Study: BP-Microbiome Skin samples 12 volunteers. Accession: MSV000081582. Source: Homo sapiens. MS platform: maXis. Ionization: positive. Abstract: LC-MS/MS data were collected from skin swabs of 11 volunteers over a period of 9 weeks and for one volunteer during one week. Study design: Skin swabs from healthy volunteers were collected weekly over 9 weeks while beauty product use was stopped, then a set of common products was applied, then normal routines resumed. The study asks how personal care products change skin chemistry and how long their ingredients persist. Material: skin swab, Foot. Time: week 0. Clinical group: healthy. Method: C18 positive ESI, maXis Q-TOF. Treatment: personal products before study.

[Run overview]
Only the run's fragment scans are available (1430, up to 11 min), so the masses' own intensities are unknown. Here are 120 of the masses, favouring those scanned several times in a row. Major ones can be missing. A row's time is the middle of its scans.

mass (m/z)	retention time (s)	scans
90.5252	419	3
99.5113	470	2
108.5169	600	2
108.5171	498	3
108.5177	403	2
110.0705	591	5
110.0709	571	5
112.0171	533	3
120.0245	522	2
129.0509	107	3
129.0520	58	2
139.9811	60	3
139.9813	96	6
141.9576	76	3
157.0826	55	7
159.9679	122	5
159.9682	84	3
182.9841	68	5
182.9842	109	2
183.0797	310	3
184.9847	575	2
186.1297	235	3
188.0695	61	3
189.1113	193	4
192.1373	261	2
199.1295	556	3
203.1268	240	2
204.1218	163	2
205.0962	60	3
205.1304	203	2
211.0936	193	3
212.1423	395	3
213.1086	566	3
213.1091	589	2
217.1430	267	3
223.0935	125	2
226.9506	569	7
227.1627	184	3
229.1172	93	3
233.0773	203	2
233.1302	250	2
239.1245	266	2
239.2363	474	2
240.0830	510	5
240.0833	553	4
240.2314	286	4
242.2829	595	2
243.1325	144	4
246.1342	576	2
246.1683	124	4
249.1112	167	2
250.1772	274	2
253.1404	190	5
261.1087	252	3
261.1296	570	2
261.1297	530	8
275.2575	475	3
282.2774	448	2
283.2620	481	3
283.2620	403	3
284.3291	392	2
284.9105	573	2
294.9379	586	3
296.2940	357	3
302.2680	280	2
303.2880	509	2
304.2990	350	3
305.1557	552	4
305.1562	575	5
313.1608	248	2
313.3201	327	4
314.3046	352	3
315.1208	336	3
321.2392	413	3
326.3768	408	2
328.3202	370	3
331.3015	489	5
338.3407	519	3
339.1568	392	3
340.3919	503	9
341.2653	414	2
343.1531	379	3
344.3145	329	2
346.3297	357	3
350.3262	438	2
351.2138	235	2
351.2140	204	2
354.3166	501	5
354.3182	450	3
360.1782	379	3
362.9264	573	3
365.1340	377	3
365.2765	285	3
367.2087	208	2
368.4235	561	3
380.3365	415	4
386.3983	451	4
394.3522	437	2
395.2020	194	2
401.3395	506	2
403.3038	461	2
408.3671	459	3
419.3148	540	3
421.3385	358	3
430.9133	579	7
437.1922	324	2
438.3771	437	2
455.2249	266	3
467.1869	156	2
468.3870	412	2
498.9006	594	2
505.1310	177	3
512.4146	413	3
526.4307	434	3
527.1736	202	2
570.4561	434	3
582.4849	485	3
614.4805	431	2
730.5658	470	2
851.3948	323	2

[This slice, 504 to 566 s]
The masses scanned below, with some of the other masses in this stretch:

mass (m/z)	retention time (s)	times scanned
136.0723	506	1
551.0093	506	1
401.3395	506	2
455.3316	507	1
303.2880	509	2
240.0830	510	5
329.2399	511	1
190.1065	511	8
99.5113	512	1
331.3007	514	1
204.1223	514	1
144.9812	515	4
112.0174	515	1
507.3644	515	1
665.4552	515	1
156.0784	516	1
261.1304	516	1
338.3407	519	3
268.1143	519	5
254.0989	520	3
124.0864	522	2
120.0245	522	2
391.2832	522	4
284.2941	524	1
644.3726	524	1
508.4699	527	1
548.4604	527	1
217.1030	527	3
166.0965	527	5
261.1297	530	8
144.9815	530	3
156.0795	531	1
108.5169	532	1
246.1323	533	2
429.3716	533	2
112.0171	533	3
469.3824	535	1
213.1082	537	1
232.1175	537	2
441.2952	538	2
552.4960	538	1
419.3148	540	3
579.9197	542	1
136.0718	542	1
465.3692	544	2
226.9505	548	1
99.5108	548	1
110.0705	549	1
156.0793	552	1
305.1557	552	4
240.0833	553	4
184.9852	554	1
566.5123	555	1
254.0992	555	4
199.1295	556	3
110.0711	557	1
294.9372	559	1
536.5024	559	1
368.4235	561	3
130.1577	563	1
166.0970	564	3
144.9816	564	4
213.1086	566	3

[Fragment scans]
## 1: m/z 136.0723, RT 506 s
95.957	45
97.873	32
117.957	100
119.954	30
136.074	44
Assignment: Ion formula probably C6H11NNaO+. Another ion of the same compound would help confirm this. Some main peaks are unassigned, so the spectrum may be mixed.

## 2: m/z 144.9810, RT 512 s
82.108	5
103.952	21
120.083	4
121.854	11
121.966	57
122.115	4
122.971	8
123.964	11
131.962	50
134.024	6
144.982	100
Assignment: Reads as inorganic or metal-containing ion.

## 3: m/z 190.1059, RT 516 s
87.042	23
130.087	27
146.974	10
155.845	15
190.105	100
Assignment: Ion formula probably C8H16NO4+. This scan alone may not settle the call.

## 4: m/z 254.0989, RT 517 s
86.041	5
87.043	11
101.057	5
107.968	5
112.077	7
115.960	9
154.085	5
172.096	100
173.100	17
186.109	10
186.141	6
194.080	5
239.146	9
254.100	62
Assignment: Ion formula probably C10H17NNaO5+. Another ion of the same compound would help confirm this.
Assigned peaks: m/z 87.043 C4H7O2+; m/z 112.077 C6H10NO+; m/z 154.085 C8H12NO2+; m/z 254.100 C10H17NNaO5+ (precursor)

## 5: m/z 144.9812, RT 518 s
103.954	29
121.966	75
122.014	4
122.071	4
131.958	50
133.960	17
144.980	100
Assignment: Reads as inorganic or metal-containing ion.

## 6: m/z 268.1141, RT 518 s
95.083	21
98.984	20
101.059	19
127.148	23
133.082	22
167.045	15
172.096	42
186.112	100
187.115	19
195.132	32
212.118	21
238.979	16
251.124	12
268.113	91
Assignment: Likely formula C11H19NO5 ([M+Na]+, ion C11H19NNaO5+). This scan alone may not settle the call.
Structure candidates for C11H19NO5 [M+Na]+, most likely first: CCC(=O)OCCN(CCOC(C)=O)C(C)=O (in silico): 0.08; 2-[formyl(2-propanoyloxyethyl)amino]ethyl propanoate, CCC(=O)OCCN(C=O)CCOC(=O)CC: 0.07; not listed: 0.85
Assigned peaks: m/z 101.059 C5H9O2+; m/z 127.148 C9H19+; m/z 172.096 C8H14NO3+; m/z 186.112 C9H16NO3+; m/z 268.113 C11H19NNaO5+ (precursor)

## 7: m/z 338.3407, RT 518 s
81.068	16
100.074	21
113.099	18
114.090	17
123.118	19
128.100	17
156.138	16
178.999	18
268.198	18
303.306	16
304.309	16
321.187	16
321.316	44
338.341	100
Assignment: Ion formula probably C22H44NO+.

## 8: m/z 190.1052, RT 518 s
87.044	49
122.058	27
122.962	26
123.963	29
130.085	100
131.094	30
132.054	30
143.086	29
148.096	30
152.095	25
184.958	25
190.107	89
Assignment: Small ions: 148.096 C6H14NO3+.

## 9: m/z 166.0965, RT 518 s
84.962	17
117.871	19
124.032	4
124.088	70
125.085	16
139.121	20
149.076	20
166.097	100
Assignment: Ion formula probably C8H12N3O+. This scan alone may not settle the call.

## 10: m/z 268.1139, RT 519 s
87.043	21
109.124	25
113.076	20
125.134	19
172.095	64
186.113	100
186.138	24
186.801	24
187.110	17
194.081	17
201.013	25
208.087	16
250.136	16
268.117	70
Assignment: Ion formula probably C11H19NNaO5+. This scan alone may not settle the call.

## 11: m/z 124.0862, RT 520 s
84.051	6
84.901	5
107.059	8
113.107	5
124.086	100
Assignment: Ion formula C6H10N3+; adduct and structure open. This scan alone may not settle the call.

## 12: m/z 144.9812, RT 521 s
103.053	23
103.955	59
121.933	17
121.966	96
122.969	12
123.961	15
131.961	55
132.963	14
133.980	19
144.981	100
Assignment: Reads as inorganic or metal-containing ion.

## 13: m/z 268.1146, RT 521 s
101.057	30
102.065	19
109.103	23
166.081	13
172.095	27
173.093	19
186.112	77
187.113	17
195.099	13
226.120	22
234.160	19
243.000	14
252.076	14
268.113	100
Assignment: Ion formula C11H19NNaO5+; adduct and structure open. This scan alone may not settle the call.

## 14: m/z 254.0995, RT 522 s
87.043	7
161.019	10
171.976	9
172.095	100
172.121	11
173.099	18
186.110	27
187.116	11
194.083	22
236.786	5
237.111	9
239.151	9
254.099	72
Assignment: Likely formula C10H17NO5 ([M+Na]+, ion C10H17NNaO5+). Another ion of the same compound would help confirm this.
Assigned peaks: m/z 87.043 C4H7O2+; m/z 172.095 C6H15NNaO3+; m/z 194.083 C10H12NO3+; m/z 254.099 C10H17NNaO5+ (precursor)

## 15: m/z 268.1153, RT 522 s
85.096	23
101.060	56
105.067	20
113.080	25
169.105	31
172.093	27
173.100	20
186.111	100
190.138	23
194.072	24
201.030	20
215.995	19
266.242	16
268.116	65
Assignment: Ion formula C11H19NNaO5+; adduct and structure open. This scan alone may not settle the call.

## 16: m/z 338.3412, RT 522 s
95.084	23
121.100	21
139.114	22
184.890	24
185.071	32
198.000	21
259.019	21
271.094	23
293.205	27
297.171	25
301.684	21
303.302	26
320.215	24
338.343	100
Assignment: Ion formula probably C22H44NO+. This scan alone may not settle the call. Some main peaks are unassigned, so the spectrum may be mixed.

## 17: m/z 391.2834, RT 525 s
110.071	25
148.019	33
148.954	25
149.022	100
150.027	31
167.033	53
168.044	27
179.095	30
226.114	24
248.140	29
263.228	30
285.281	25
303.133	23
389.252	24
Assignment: Ion formula probably C24H39O4+. Some main peaks are unassigned, so the spectrum may be mixed.

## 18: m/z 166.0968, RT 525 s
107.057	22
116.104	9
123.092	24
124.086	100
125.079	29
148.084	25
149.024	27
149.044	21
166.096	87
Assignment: Likely formula C8H11N3O ([M+H]+, ion C8H12N3O+). This scan alone may not settle the call.
Assigned peaks: m/z 123.092 C7H11N2+; m/z 124.086 C6H10N3+; m/z 166.096 C8H12N3O+ (precursor)

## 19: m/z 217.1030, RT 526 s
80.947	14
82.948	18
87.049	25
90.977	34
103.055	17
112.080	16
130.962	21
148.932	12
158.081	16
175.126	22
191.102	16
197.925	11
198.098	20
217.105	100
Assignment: Reads as inorganic or metal-containing ion. This scan alone may not settle the call.

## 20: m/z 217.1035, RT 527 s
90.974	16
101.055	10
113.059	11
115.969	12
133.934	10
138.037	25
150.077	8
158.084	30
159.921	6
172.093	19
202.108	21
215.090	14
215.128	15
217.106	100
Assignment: Reads as inorganic or metal-containing ion. This scan alone may not settle the call.

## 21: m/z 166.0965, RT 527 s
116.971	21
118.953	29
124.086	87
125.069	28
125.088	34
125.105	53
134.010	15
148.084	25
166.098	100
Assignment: Ion formula probably C8H12N3O+. This scan alone may not settle the call.

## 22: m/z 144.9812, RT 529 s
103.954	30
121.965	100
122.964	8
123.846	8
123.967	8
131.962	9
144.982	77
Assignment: Reads as inorganic or metal-containing ion.

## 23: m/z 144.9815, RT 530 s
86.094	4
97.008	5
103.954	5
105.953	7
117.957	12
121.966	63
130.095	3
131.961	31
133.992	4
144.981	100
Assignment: Reads as inorganic or metal-containing ion.

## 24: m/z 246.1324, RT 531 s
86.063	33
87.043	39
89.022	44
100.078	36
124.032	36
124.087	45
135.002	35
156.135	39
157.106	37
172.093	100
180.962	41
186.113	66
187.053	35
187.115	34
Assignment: Ion formula probably C11H20NO5+. Another ion of the same compound would help confirm this.

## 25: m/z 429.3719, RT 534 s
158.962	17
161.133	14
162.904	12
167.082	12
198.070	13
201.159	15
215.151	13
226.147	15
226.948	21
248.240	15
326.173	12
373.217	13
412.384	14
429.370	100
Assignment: Ion formula C29H49O2+; adduct and structure open. This scan alone may not settle the call. Some main peaks are unassigned, so the spectrum may be mixed.

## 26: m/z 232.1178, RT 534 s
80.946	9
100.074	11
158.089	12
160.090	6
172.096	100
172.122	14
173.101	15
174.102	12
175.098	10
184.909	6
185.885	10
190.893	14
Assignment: Ion formula probably C10H18NO5+. This scan alone may not settle the call.
Assigned peaks: m/z 100.074 C5H10NO+; m/z 172.096 C8H14NO3+; m/z 175.098 C8H15O4+

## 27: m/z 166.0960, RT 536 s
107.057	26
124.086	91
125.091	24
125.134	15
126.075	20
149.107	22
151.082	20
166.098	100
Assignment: Ion formula probably C8H12N3O+. This scan alone may not settle the call.

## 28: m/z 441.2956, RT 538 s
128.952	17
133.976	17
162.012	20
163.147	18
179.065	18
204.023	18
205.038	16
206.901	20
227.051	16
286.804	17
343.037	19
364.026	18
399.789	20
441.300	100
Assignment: Ion formula probably C26H42NaO4+. Another ion of the same compound would help confirm this. Some main peaks are unassigned, so the spectrum may be mixed.

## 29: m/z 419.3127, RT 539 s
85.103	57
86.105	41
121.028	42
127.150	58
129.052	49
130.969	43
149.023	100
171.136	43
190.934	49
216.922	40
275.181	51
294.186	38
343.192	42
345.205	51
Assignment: Ion formula C26H43O4+; adduct and structure open. This scan alone may not settle the call. Some main peaks are unassigned, so the spectrum may be mixed.

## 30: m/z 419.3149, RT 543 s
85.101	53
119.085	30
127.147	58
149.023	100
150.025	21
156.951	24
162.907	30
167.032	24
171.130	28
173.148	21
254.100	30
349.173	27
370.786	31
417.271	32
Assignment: Likely formula C26H42O4 ([M+H]+, ion C26H43O4+). Some main peaks are unassigned, so the spectrum may be mixed.

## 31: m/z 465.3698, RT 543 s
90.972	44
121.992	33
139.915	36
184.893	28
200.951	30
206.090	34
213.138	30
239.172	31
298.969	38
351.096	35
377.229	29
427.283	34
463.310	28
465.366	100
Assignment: Ion formula probably C30H50NaO2+. Another ion of the same compound would help confirm this. Some main peaks are unassigned, so the spectrum may be mixed.

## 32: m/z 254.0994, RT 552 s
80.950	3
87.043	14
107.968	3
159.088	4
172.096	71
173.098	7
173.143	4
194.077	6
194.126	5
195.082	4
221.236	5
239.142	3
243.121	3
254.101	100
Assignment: Ion formula probably C10H17NNaO5+. Another ion of the same compound would help confirm this.
Assigned peaks: m/z 87.043 C4H7O2+; m/z 172.096 C8H14NO3+; m/z 194.077 C8H13NNaO3+; m/z 254.101 C10H17NNaO5+ (precursor)

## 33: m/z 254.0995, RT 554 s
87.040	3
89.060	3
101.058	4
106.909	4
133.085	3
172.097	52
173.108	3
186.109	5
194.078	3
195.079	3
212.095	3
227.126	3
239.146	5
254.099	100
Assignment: [M+Na]+ of C10H17NO5; best candidate, uncertain: 2-[acetyl(2-acetyloxyethyl)amino]ethyl acetate, CC(=O)OCCN(CCOC(C)=O)C(C)=O. Likely class: Carboxylic acids and derivatives. This scan alone may not settle the call.
Structure candidates for C10H17NO5 [M+Na]+, most likely first: 2-[acetyl(2-acetyloxyethyl)amino]ethyl acetate, CC(=O)OCCN(CCOC(C)=O)C(C)=O: 0.55; not listed: 0.45
Assigned peaks: m/z 89.060 C4H9O2+; m/z 101.058 C5H9O2+; m/z 133.085 C6H13O3+; m/z 172.097 C8H14NO3+; m/z 194.078 C8H13NNaO3+; m/z 254.099 C10H17NNaO5+ (precursor)

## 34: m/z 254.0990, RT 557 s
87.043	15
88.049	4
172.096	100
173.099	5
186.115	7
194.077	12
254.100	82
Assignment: [M+Na]+ of C10H17NO5; best candidate, uncertain: 2-[acetyl(2-acetyloxyethyl)amino]ethyl acetate, CC(=O)OCCN(CCOC(C)=O)C(C)=O. Likely class: Carboxylic acids and derivatives. This scan alone may not settle the call.
Structure candidates for C10H17NO5 [M+Na]+, most likely first: 2-[acetyl(2-acetyloxyethyl)amino]ethyl acetate, CC(=O)OCCN(CCOC(C)=O)C(C)=O: 0.55; not listed: 0.45
Assigned peaks: m/z 87.043 C4H7O2+; m/z 194.077 C8H13NNaO3+; m/z 254.100 C10H17NNaO5+ (precursor)

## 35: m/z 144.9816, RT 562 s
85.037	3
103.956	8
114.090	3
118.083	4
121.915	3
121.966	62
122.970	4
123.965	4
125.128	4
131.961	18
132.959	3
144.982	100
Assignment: Reads as inorganic or metal-containing ion.

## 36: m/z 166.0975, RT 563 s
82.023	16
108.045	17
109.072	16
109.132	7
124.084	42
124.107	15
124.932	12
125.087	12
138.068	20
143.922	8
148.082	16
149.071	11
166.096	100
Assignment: Ion formula C8H12N3O+; adduct and structure open. This scan alone may not settle the call.

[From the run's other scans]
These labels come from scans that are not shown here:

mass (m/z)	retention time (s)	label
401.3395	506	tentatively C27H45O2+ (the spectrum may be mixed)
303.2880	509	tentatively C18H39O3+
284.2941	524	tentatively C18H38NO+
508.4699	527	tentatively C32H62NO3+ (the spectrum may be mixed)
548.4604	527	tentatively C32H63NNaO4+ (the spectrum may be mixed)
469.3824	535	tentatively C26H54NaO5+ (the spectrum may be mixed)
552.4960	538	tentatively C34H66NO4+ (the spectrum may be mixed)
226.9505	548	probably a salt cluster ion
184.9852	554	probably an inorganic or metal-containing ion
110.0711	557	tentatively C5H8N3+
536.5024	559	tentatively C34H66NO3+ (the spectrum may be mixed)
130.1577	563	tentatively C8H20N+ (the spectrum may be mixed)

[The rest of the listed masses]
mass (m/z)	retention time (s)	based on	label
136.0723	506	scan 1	tentatively C6H11NNaO+ (the spectrum may be mixed)
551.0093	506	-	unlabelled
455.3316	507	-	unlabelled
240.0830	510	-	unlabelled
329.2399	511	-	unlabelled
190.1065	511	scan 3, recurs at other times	tentatively C8H16NO4+ (perhaps background, or a peak's tail)
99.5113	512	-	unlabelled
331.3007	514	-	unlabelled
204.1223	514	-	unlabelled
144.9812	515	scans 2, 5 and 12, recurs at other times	probably an inorganic or metal-containing ion (perhaps background, or a peak's tail)
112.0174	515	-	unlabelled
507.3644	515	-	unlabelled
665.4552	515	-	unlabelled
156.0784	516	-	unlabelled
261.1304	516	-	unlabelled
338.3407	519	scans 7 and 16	tentatively C22H44NO+
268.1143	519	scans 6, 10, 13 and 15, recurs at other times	probably C11H19NO5 [M+Na]+ (perhaps background, or a peak's tail)
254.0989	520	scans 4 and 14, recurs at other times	probably C10H17NO5 [M+Na]+ (perhaps background, or a peak's tail)
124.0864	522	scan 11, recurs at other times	probably C6H10N3+ (perhaps background, or a peak's tail)
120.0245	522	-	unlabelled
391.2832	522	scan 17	tentatively C24H39O4+ (the spectrum may be mixed)
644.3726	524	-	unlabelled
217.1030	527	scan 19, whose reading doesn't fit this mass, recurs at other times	unlabelled (perhaps background, or a peak's tail)
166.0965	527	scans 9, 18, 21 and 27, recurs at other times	probably C8H11N3O [M+H]+ (perhaps background, or a peak's tail)
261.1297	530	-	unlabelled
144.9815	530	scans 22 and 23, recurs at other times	probably an inorganic or metal-containing ion (perhaps background, or a peak's tail)
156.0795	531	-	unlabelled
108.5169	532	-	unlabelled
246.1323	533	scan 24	tentatively C11H20NO5+
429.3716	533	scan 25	probably C29H49O2+ (the spectrum may be mixed)
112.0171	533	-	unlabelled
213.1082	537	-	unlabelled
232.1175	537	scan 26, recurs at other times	tentatively C10H18NO5+ (perhaps background, or a peak's tail)
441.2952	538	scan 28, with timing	probably [M+Na]+ of the molecule that gives 419.3148 (C26H42O4)
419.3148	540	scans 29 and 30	probably C26H42O4 [M+H]+ (the spectrum may be mixed)
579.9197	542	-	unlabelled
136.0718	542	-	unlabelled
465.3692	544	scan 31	tentatively C30H50NaO2+ (the spectrum may be mixed)
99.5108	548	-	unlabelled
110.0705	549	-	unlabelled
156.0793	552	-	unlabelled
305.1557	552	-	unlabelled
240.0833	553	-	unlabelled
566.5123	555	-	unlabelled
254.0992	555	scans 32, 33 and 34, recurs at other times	tentatively 2-[acetyl(2-acetyloxyethyl)amino]ethyl acetate, C10H17NO5 [M+Na]+, usually a lab contaminant (perhaps background, or a peak's tail)
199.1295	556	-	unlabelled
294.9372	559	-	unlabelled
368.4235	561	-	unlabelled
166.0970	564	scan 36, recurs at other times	probably C8H12N3O+ (perhaps background, or a peak's tail)
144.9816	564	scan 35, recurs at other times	probably an inorganic or metal-containing ion (perhaps background, or a peak's tail)
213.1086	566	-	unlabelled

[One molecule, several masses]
- At 540 s, 2 masses probably come from one molecule, C26H42O4: 419.3148 [M+H]+ and 441.2952 [M+Na]+.